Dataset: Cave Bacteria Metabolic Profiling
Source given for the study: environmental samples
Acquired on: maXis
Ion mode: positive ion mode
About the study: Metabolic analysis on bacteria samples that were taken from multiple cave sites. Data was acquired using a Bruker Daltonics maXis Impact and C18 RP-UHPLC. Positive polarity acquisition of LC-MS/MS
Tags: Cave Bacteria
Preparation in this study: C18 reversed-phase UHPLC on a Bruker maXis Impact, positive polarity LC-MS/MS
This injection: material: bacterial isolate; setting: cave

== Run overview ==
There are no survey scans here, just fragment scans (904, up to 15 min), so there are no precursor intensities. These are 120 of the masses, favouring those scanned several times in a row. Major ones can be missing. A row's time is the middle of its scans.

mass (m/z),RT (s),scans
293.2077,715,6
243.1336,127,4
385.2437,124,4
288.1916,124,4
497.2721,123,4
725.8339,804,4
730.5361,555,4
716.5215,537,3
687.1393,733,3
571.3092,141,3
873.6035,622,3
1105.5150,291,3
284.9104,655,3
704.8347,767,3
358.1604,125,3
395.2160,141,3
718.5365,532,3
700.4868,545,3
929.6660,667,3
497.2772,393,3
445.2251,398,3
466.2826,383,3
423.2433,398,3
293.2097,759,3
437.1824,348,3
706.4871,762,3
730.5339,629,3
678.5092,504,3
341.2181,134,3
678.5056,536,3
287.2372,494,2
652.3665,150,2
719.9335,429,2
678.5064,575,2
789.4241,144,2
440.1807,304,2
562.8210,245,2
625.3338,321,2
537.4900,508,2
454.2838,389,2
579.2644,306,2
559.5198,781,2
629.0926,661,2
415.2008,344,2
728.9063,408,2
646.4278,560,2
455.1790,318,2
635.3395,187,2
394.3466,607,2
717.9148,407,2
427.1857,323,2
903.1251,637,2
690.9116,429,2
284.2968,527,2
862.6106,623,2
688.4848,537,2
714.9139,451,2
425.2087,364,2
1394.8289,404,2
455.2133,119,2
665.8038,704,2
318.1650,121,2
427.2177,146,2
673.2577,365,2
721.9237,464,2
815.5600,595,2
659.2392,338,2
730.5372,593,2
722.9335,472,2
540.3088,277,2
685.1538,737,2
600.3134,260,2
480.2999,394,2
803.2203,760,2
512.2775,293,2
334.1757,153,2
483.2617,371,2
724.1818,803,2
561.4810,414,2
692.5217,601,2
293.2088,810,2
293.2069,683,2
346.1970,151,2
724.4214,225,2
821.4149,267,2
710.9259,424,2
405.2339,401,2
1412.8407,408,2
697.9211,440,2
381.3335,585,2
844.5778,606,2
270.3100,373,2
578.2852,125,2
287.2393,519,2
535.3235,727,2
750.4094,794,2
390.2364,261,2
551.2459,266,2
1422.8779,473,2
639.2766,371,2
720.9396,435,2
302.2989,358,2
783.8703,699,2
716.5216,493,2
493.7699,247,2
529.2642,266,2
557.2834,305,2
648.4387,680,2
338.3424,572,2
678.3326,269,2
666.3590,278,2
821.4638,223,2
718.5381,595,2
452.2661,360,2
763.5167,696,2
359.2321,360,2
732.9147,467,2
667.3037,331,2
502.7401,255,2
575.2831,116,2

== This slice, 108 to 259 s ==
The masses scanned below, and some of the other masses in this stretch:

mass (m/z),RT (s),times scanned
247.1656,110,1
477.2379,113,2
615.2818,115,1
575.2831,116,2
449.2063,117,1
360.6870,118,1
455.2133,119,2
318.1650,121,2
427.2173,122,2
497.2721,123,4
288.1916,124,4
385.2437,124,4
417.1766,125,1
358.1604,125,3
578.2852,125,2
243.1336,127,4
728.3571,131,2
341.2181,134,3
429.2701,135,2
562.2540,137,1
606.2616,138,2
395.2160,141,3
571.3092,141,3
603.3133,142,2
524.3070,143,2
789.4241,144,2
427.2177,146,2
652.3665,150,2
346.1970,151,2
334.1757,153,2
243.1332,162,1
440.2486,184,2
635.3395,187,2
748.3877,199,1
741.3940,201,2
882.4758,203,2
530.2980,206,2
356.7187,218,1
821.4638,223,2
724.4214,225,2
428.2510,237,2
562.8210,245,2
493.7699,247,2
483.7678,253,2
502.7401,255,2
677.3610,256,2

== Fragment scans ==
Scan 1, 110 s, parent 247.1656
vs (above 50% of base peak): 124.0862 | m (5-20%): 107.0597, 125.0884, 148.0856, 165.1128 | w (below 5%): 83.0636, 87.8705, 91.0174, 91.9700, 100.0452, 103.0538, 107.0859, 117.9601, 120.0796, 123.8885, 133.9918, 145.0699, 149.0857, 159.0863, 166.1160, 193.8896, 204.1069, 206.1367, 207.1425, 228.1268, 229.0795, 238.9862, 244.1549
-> Tentative composition C12H19N6+. Confidence 0.74.
Peak formulas, by exact mass:
107.0597 C6H7N2+
124.0862 C6H10N3+
148.0856 C8H10N3+
165.1128 C8H13N4+

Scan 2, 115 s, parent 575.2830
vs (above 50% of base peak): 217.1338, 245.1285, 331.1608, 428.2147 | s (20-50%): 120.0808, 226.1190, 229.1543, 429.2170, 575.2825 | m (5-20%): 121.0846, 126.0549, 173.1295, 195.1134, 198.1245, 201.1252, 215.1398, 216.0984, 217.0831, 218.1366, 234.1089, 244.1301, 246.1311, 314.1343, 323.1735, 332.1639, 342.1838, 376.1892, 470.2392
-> [M+H]+ of C27H38N6O8; probably NC(=O)CCC(NC(=O)C1CCCN1C(=O)C1CCCN1C(=O)C(N)Cc1ccccc1)C(=O)NC(CO)C(=O)O or a near isomer. Confidence 0.75. Likely class: Polypeptides.
Peak formulas, by exact mass:
120.0808 C8H10N+
126.0549 C6H8NO2+
173.1295 C8H17N2O2+
195.1134 C10H15N2O2+
198.1245 C9H16N3O2+
215.1398 C10H19N2O3+
216.0984 C8H14N3O4+
217.1338 C13H17N2O+
226.1190 C10H16N3O3+
229.1543 C11H21N2O3+
234.1089 C8H16N3O5+
244.1301 C10H18N3O4+
245.1285 C14H17N2O2+
470.2392 C24H32N5O5+
575.2825 C27H39N6O8+ precursor

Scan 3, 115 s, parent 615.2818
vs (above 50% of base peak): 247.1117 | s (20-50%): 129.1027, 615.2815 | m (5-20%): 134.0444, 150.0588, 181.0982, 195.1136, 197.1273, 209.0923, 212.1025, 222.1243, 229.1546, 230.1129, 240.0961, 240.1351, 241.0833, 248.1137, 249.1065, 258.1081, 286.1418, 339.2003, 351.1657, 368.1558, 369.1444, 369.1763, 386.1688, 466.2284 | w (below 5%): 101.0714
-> Likely formula C26H42N6O9S ([M+H]+, ion C26H43N6O9S+). Confidence 0.77.
Peak formulas, by exact mass:
101.0714 C4H9N2O+
129.1027 C6H13N2O+
150.0588 C5H12NO2S+
181.0982 C9H13N2O2+
195.1136 C10H15N2O2+
209.0923 C10H13N2O3+
212.1025 C9H14N3O3+
222.1243 C11H16N3O2+
229.1546 C11H21N2O3+
230.1129 C9H16N3O4+
615.2815 C26H43N6O9S+ precursor
Structure candidates for C26H42N6O9S [M+H]+, most likely first:
0.17 CSCCC(NC(=O)C1CCCN1C(=O)C(CCC(=O)O)NC(=O)C(CCCCN)NC(=O)C1CCC(=O)N1)C(=O)O (in silico)
0.83 not listed

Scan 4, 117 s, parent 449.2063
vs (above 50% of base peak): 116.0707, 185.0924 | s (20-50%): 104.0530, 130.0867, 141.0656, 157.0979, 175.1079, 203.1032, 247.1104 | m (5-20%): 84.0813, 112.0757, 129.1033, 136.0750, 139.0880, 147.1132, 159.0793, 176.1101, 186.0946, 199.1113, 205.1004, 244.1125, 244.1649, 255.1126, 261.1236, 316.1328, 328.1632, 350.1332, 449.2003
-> Tentatively CSCCC(NC(=O)C(NC(=O)C(N)C(C)O)C(C)O)C(=O)N1CCCC1C(=O)O or a related isomer (C18H32N4O7S, [M+H]+). Confidence 0.58. Likely class: Carboxylic acids and derivatives.
Peak formulas, by exact mass:
84.0813 C5H10N+
104.0530 C4H10NS+
112.0757 C6H10NO+
116.0707 C5H10NO2+
129.1033 C6H13N2O+
130.0867 C6H12NO2+
136.0750 C8H10NO+
139.0880 C7H11N2O+
141.0656 C6H9N2O2+
147.1132 C6H15N2O2+
157.0979 C7H13N2O2+
175.1079 C7H15N2O3+
185.0924 C8H13N2O3+
199.1113 C14H15O+
203.1032 C8H15N2O4+
244.1649 C11H22N3O3+
247.1104 C10H19N2O3S+

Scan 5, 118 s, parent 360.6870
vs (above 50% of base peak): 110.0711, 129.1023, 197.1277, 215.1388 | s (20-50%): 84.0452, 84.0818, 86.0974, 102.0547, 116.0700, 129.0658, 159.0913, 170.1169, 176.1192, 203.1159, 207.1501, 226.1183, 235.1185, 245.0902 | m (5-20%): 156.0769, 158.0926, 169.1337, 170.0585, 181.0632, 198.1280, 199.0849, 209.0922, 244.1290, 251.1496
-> Low-mass fragments fit 116.0700 C5H10NO2+, 102.0547 C4H8NO2+, 86.0974 C5H12N+, 84.0818 C5H10N+, 84.0452 C4H6NO+. No formula scored well. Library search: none.

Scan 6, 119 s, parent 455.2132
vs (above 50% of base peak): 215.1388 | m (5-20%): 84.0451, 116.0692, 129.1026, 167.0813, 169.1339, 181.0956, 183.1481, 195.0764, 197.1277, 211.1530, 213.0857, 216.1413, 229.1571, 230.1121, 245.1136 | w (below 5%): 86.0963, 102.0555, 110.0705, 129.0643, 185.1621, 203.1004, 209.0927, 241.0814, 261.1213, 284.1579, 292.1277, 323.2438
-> Likely formula C20H30N4O8 ([M+H]+, ion C20H31N4O8+). Confidence 0.90.
Peak formulas, by exact mass:
84.0451 C4H6NO+
102.0555 C4H8NO2+
129.1026 C6H13N2O+
167.0813 C8H11N2O2+
169.1339 C9H17N2O+
181.0956 C9H13N2O2+
183.1481 C10H19N2O+
195.0764 C9H11N2O3+
197.1277 C10H17N2O2+
203.1004 C8H15N2O4+
209.0927 C10H13N2O3+
211.1530 C10H19N4O+
213.0857 C9H13N2O4+
215.1388 C10H19N2O3+
230.1121 C9H16N3O4+
245.1136 C10H17N2O5+
Structure candidates for C20H30N4O8 [M+H]+, most likely first:
0.16 CC(C)C(NC(=O)C1CCCN1C(=O)C(CCC(=O)O)NC(=O)C1CCC(=O)N1)C(=O)O (in silico)
0.84 not listed

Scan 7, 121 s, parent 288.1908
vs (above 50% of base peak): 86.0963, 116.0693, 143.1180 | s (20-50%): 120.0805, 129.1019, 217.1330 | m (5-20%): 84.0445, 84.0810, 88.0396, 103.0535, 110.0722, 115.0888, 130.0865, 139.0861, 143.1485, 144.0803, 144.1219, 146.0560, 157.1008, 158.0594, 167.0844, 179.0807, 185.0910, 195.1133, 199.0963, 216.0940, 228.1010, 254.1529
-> Tentative composition C13H26N3O4+. Confidence 0.58.
Peak formulas, by exact mass:
84.0445 C4H6NO+
84.0810 C5H10N+
86.0963 C5H12N+
88.0396 C3H6NO2+
103.0535 C8H7+
110.0722 C5H8N3+
116.0693 C5H10NO2+
120.0805 C8H10N+
129.1019 C6H13N2O+
130.0865 C6H12NO2+
139.0861 C7H11N2O+
143.1180 C7H15N2O+
144.0803 C10H10N+
146.0560 C4H8N3O3+
157.1008 C12H13+
158.0594 C10H8NO+
185.0910 C8H13N2O3+
195.1133 C10H15N2O2+
199.0963 C10H15O4+
217.1330 C13H17N2O+
254.1529 C12H20N3O3+
Structure candidates for C13H25N3O4 [M+H]+, most likely first:
0.20 Gly-Ile-Val, CCC(C)C(NC(=O)CN)C(=O)NC(C(=O)O)C(C)C
0.09 Gly-Leu-Val, CC(C)CC(NC(=O)CN)C(=O)NC(C(=O)O)C(C)C
0.04 Ile-Gly-Val, CCC(C)C(N)C(=O)NCC(=O)NC(C(=O)O)C(C)C
0.03 Gly-Val-Ile, CCC(C)C(NC(=O)C(NC(=O)CN)C(C)C)C(=O)O
0.64 not listed

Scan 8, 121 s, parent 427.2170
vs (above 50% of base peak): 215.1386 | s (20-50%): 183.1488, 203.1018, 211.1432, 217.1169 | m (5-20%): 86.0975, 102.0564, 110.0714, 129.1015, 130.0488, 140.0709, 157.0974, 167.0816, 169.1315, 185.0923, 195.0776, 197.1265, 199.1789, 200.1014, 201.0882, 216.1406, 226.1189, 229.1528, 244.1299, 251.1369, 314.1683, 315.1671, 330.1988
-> Low-mass fragments fit 102.0564 C4H8NO2+, 86.0975 C5H12N+. No formula scored well. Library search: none.

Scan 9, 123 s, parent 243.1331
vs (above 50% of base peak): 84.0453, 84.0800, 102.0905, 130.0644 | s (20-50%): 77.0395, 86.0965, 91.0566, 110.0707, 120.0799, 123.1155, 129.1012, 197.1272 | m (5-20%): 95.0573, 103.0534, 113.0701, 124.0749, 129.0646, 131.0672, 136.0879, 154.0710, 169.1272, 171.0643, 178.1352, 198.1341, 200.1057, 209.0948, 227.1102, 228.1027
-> Tentative composition C11H19N2O4+. Confidence 0.60.
Peak formulas, by exact mass:
77.0395 C6H5+
84.0453 C4H6NO+
84.0800 C5H10N+
86.0965 C5H12N+
102.0905 C5H12NO+
103.0534 C8H7+
113.0701 C5H9N2O+
120.0799 C8H10N+
123.1155 C9H15+
124.0749 C7H10NO+
129.0646 C5H9N2O2+
129.1012 C6H13N2O+
130.0644 C9H8N+
171.0643 C8H11O4+
197.1272 C10H17N2O2+

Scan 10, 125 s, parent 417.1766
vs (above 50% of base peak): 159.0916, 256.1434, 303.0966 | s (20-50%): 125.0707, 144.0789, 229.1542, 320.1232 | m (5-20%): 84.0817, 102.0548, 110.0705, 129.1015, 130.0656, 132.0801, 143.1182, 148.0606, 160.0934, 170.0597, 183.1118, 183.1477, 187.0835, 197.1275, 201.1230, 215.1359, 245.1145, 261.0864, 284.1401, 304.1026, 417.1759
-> [M+H]+ of C20H24N4O6; probably O=C(O)CC(NC(=O)C(Cc1c[nH]c2ccccc12)NC(=O)C1CCCN1)C(=O)O or a near isomer. Confidence 0.74.
Peak formulas, by exact mass:
84.0817 C5H10N+
102.0548 C4H8NO2+
110.0705 C5H8N3+
125.0707 C6H9N2O+
129.1015 C6H13N2O+
130.0656 C9H8N+
132.0801 C9H10N+
143.1182 C7H15N2O+
148.0606 C5H10NO4+
159.0916 C10H11N2+
170.0597 C11H8NO+
183.1118 C9H15N2O2+
183.1477 C10H19N2O+
187.0835 C6H11N4O3+
197.1275 C10H17N2O2+
201.1230 C9H17N2O3+
245.1145 C10H17N2O5+
256.1434 C15H18N3O+
261.0864 C13H13N2O4+
284.1401 C16H18N3O2+
303.0966 C15H15N2O5+
320.1232 C15H18N3O5+
417.1759 C20H25N4O6+ precursor

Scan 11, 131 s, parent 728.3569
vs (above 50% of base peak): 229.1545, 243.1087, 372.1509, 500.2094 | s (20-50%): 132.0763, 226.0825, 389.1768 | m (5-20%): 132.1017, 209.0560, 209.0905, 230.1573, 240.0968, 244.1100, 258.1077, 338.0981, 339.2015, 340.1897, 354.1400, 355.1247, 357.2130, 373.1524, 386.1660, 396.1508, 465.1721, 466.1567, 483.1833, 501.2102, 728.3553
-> Likely formula C30H49N9O12 ([M+H]+, ion C30H50N9O12+). Confidence 0.76.
Peak formulas, by exact mass:
132.0763 C4H10N3O2+
132.1017 C6H14NO2+
728.3553 C30H50N9O12+ precursor

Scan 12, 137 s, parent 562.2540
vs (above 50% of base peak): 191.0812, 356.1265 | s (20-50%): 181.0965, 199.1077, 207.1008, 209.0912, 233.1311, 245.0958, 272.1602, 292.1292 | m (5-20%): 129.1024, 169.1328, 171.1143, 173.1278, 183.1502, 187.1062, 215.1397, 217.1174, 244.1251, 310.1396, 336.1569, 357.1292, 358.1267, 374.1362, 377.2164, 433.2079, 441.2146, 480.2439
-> Neutral losses: C5H7NO3 to 433.2079. No formula scored well. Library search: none.

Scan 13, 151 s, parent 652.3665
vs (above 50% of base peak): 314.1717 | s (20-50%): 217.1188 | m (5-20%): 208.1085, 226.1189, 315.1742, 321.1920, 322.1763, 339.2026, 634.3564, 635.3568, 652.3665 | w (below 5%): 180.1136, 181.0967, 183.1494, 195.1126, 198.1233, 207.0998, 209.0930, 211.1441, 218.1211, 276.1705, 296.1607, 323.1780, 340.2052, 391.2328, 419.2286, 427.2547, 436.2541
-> Likely formula C30H49N7O9 ([M+H]+, ion C30H50N7O9+). Confidence 0.97. Likely class: Polypeptides.
Peak formulas, by exact mass:
208.1085 C10H14N3O2+
209.0930 C10H13N2O3+
211.1441 C11H19N2O2+
226.1189 C10H16N3O3+
276.1705 C15H22N3O2+
634.3564 C30H48N7O8+
652.3665 C30H50N7O9+ precursor
Structure candidates for C30H49N7O9 [M+H]+, most likely first:
0.16 CC(C)CC(NC(=O)C1CCCN1C(=O)C(N)CCC(N)=O)C(=O)N1CCCC1C(=O)N1CCCC1C(=O)NC(C(=O)O)C(C)O (in silico)
0.84 not listed

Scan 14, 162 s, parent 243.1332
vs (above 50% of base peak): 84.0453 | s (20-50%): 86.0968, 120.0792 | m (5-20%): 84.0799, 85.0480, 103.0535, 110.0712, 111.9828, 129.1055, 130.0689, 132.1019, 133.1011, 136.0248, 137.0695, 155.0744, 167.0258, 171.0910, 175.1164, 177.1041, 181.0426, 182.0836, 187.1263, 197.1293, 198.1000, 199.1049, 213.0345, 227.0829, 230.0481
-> Tentative composition C11H19N2O4+. Confidence 0.60. Likely class: Carboxylic acids and derivatives.
Peak formulas, by exact mass:
84.0453 C4H6NO+
84.0799 C5H10N+
86.0968 C5H12N+
103.0535 C8H7+
120.0792 C8H10N+
132.1019 C6H14NO2+
133.1011 C10H13+
137.0695 C7H9N2O+
171.0910 C11H11N2+
177.1041 C10H13N2O+
197.1293 C10H17N2O2+
Structure candidates for C11H18N2O4 [M+H]+, most likely first:
0.15 Pyroglutamylleucine, CC(C)CC(NC(=O)C1CCC(=O)N1)C(=O)O
0.85 not listed

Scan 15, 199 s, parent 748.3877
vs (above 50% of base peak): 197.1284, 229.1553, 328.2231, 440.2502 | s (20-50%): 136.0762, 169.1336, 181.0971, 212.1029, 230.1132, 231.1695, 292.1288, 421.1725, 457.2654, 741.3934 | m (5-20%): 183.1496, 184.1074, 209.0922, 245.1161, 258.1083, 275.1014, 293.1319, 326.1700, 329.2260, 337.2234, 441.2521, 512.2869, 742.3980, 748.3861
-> Likely formula C35H53N7O11 ([M+H]+, ion C35H54N7O11+). Confidence 0.89. Likely class: Carboxylic acids and derivatives.
Peak formulas, by exact mass:
136.0762 C8H10NO+
169.1336 C9H17N2O+
181.0971 C9H13N2O2+
183.1496 C10H19N2O+
184.1074 C8H14N3O2+
197.1284 C10H17N2O2+
209.0922 C10H13N2O3+
212.1029 C9H14N3O3+
229.1553 C11H21N2O3+
231.1695 C11H23N2O3+
748.3861 C35H54N7O11+ precursor
Structure candidates for C35H53N7O11 [M+H]+, most likely first:
0.51 CC(C)CC(NC(=O)C(NC(=O)C1CCCN1C(=O)C(CCC(=O)O)NC(=O)C(CCC(N)=O)NC(=O)C(N)Cc1ccc(O)cc1)C(C)C)C(=O)O
0.49 not listed

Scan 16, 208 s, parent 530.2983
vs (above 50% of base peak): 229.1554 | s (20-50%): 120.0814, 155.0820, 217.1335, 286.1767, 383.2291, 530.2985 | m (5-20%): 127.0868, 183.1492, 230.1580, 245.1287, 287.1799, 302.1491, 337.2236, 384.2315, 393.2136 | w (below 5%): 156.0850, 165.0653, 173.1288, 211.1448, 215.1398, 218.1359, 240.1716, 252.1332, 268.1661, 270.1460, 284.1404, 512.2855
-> Likely formula C27H39N5O6 ([M+H]+, ion C27H40N5O6+). Confidence 1.00. Likely class: Polypeptides.
Peak formulas, by exact mass:
120.0814 C8H10N+
127.0868 C6H11N2O+
155.0820 C7H11N2O2+
183.1492 C10H19N2O+
215.1398 C10H19N2O3+
217.1335 C13H17N2O+
229.1554 C11H21N2O3+
245.1287 C14H17N2O2+
286.1767 C13H24N3O4+
337.2236 C17H29N4O3+
530.2985 C27H40N5O6+ precursor

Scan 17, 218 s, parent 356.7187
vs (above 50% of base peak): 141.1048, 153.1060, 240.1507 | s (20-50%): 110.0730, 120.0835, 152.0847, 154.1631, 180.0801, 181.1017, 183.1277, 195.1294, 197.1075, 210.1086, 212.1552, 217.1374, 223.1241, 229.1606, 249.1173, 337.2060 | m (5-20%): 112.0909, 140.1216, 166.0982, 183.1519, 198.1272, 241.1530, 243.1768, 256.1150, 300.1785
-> No formula scored well. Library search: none.

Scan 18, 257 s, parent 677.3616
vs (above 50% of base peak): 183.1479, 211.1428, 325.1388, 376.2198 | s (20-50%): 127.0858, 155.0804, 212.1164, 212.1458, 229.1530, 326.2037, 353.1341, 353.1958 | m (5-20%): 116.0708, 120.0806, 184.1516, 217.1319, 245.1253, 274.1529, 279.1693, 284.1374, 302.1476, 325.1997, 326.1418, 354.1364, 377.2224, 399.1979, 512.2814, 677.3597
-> Likely formula C36H48N6O7 ([M+H]+, ion C36H49N6O7+). Confidence 0.91. Likely class: Polypeptides.
Peak formulas, by exact mass:
116.0708 C5H10NO2+
120.0806 C8H10N+
127.0858 C6H11N2O+
229.1530 C11H21N2O3+
245.1253 C9H17N4O4+
326.2037 C11H28N5O6+
677.3597 C36H49N6O7+ precursor

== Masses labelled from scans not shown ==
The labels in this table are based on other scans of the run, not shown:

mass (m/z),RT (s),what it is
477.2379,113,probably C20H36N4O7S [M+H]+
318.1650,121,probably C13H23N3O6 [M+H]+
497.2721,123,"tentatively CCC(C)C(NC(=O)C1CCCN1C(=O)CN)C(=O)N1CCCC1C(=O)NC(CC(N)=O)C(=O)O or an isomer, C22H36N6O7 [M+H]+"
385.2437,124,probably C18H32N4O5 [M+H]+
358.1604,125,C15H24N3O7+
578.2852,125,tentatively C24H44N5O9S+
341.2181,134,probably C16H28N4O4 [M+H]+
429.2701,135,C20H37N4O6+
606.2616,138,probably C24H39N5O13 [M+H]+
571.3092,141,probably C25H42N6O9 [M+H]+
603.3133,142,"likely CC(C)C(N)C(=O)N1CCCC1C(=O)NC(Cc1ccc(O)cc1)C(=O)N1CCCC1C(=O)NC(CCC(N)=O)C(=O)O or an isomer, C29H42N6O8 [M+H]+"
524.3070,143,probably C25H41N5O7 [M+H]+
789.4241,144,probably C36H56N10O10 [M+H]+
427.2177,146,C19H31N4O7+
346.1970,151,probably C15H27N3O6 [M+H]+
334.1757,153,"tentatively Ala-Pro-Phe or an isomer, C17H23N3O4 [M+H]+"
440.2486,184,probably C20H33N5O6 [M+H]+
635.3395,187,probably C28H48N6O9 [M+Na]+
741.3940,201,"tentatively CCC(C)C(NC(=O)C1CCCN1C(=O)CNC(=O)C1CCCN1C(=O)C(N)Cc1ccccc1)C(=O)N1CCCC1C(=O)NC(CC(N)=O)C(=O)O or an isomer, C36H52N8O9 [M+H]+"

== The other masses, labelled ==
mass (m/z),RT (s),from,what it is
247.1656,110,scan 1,tentatively C12H19N6+
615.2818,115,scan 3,probably C26H42N6O9S [M+H]+
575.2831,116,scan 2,"likely NC(=O)CCC(NC(=O)C1CCCN1C(=O)C1CCCN1C(=O)C(N)Cc1ccccc1)C(=O)NC(CO)C(=O)O or an isomer, C27H38N6O8 [M+H]+"
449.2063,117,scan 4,"tentatively CSCCC(NC(=O)C(NC(=O)C(N)C(C)O)C(C)O)C(=O)N1CCCC1C(=O)O or an isomer, C18H32N4O7S [M+H]+"
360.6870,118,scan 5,not assigned
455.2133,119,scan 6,probably C20H30N4O8 [M+H]+
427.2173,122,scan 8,not assigned
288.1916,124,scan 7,tentatively C13H26N3O4+
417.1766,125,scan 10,"likely O=C(O)CC(NC(=O)C(Cc1c[nH]c2ccccc12)NC(=O)C1CCCN1)C(=O)O or an isomer, C20H24N4O6 [M+H]+"
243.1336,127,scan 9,tentatively C11H19N2O4+
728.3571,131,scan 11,probably C30H49N9O12 [M+H]+
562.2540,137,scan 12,not assigned
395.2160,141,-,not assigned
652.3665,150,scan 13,probably C30H49N7O9 [M+H]+
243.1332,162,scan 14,tentatively C11H19N2O4+
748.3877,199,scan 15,probably C35H53N7O11 [M+H]+
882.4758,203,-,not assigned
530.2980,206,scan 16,probably C27H39N5O6 [M+H]+
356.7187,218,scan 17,not assigned
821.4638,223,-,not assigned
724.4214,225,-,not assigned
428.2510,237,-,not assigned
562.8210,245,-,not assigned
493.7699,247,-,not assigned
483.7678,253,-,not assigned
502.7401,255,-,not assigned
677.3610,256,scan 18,probably C36H48N6O7 [M+H]+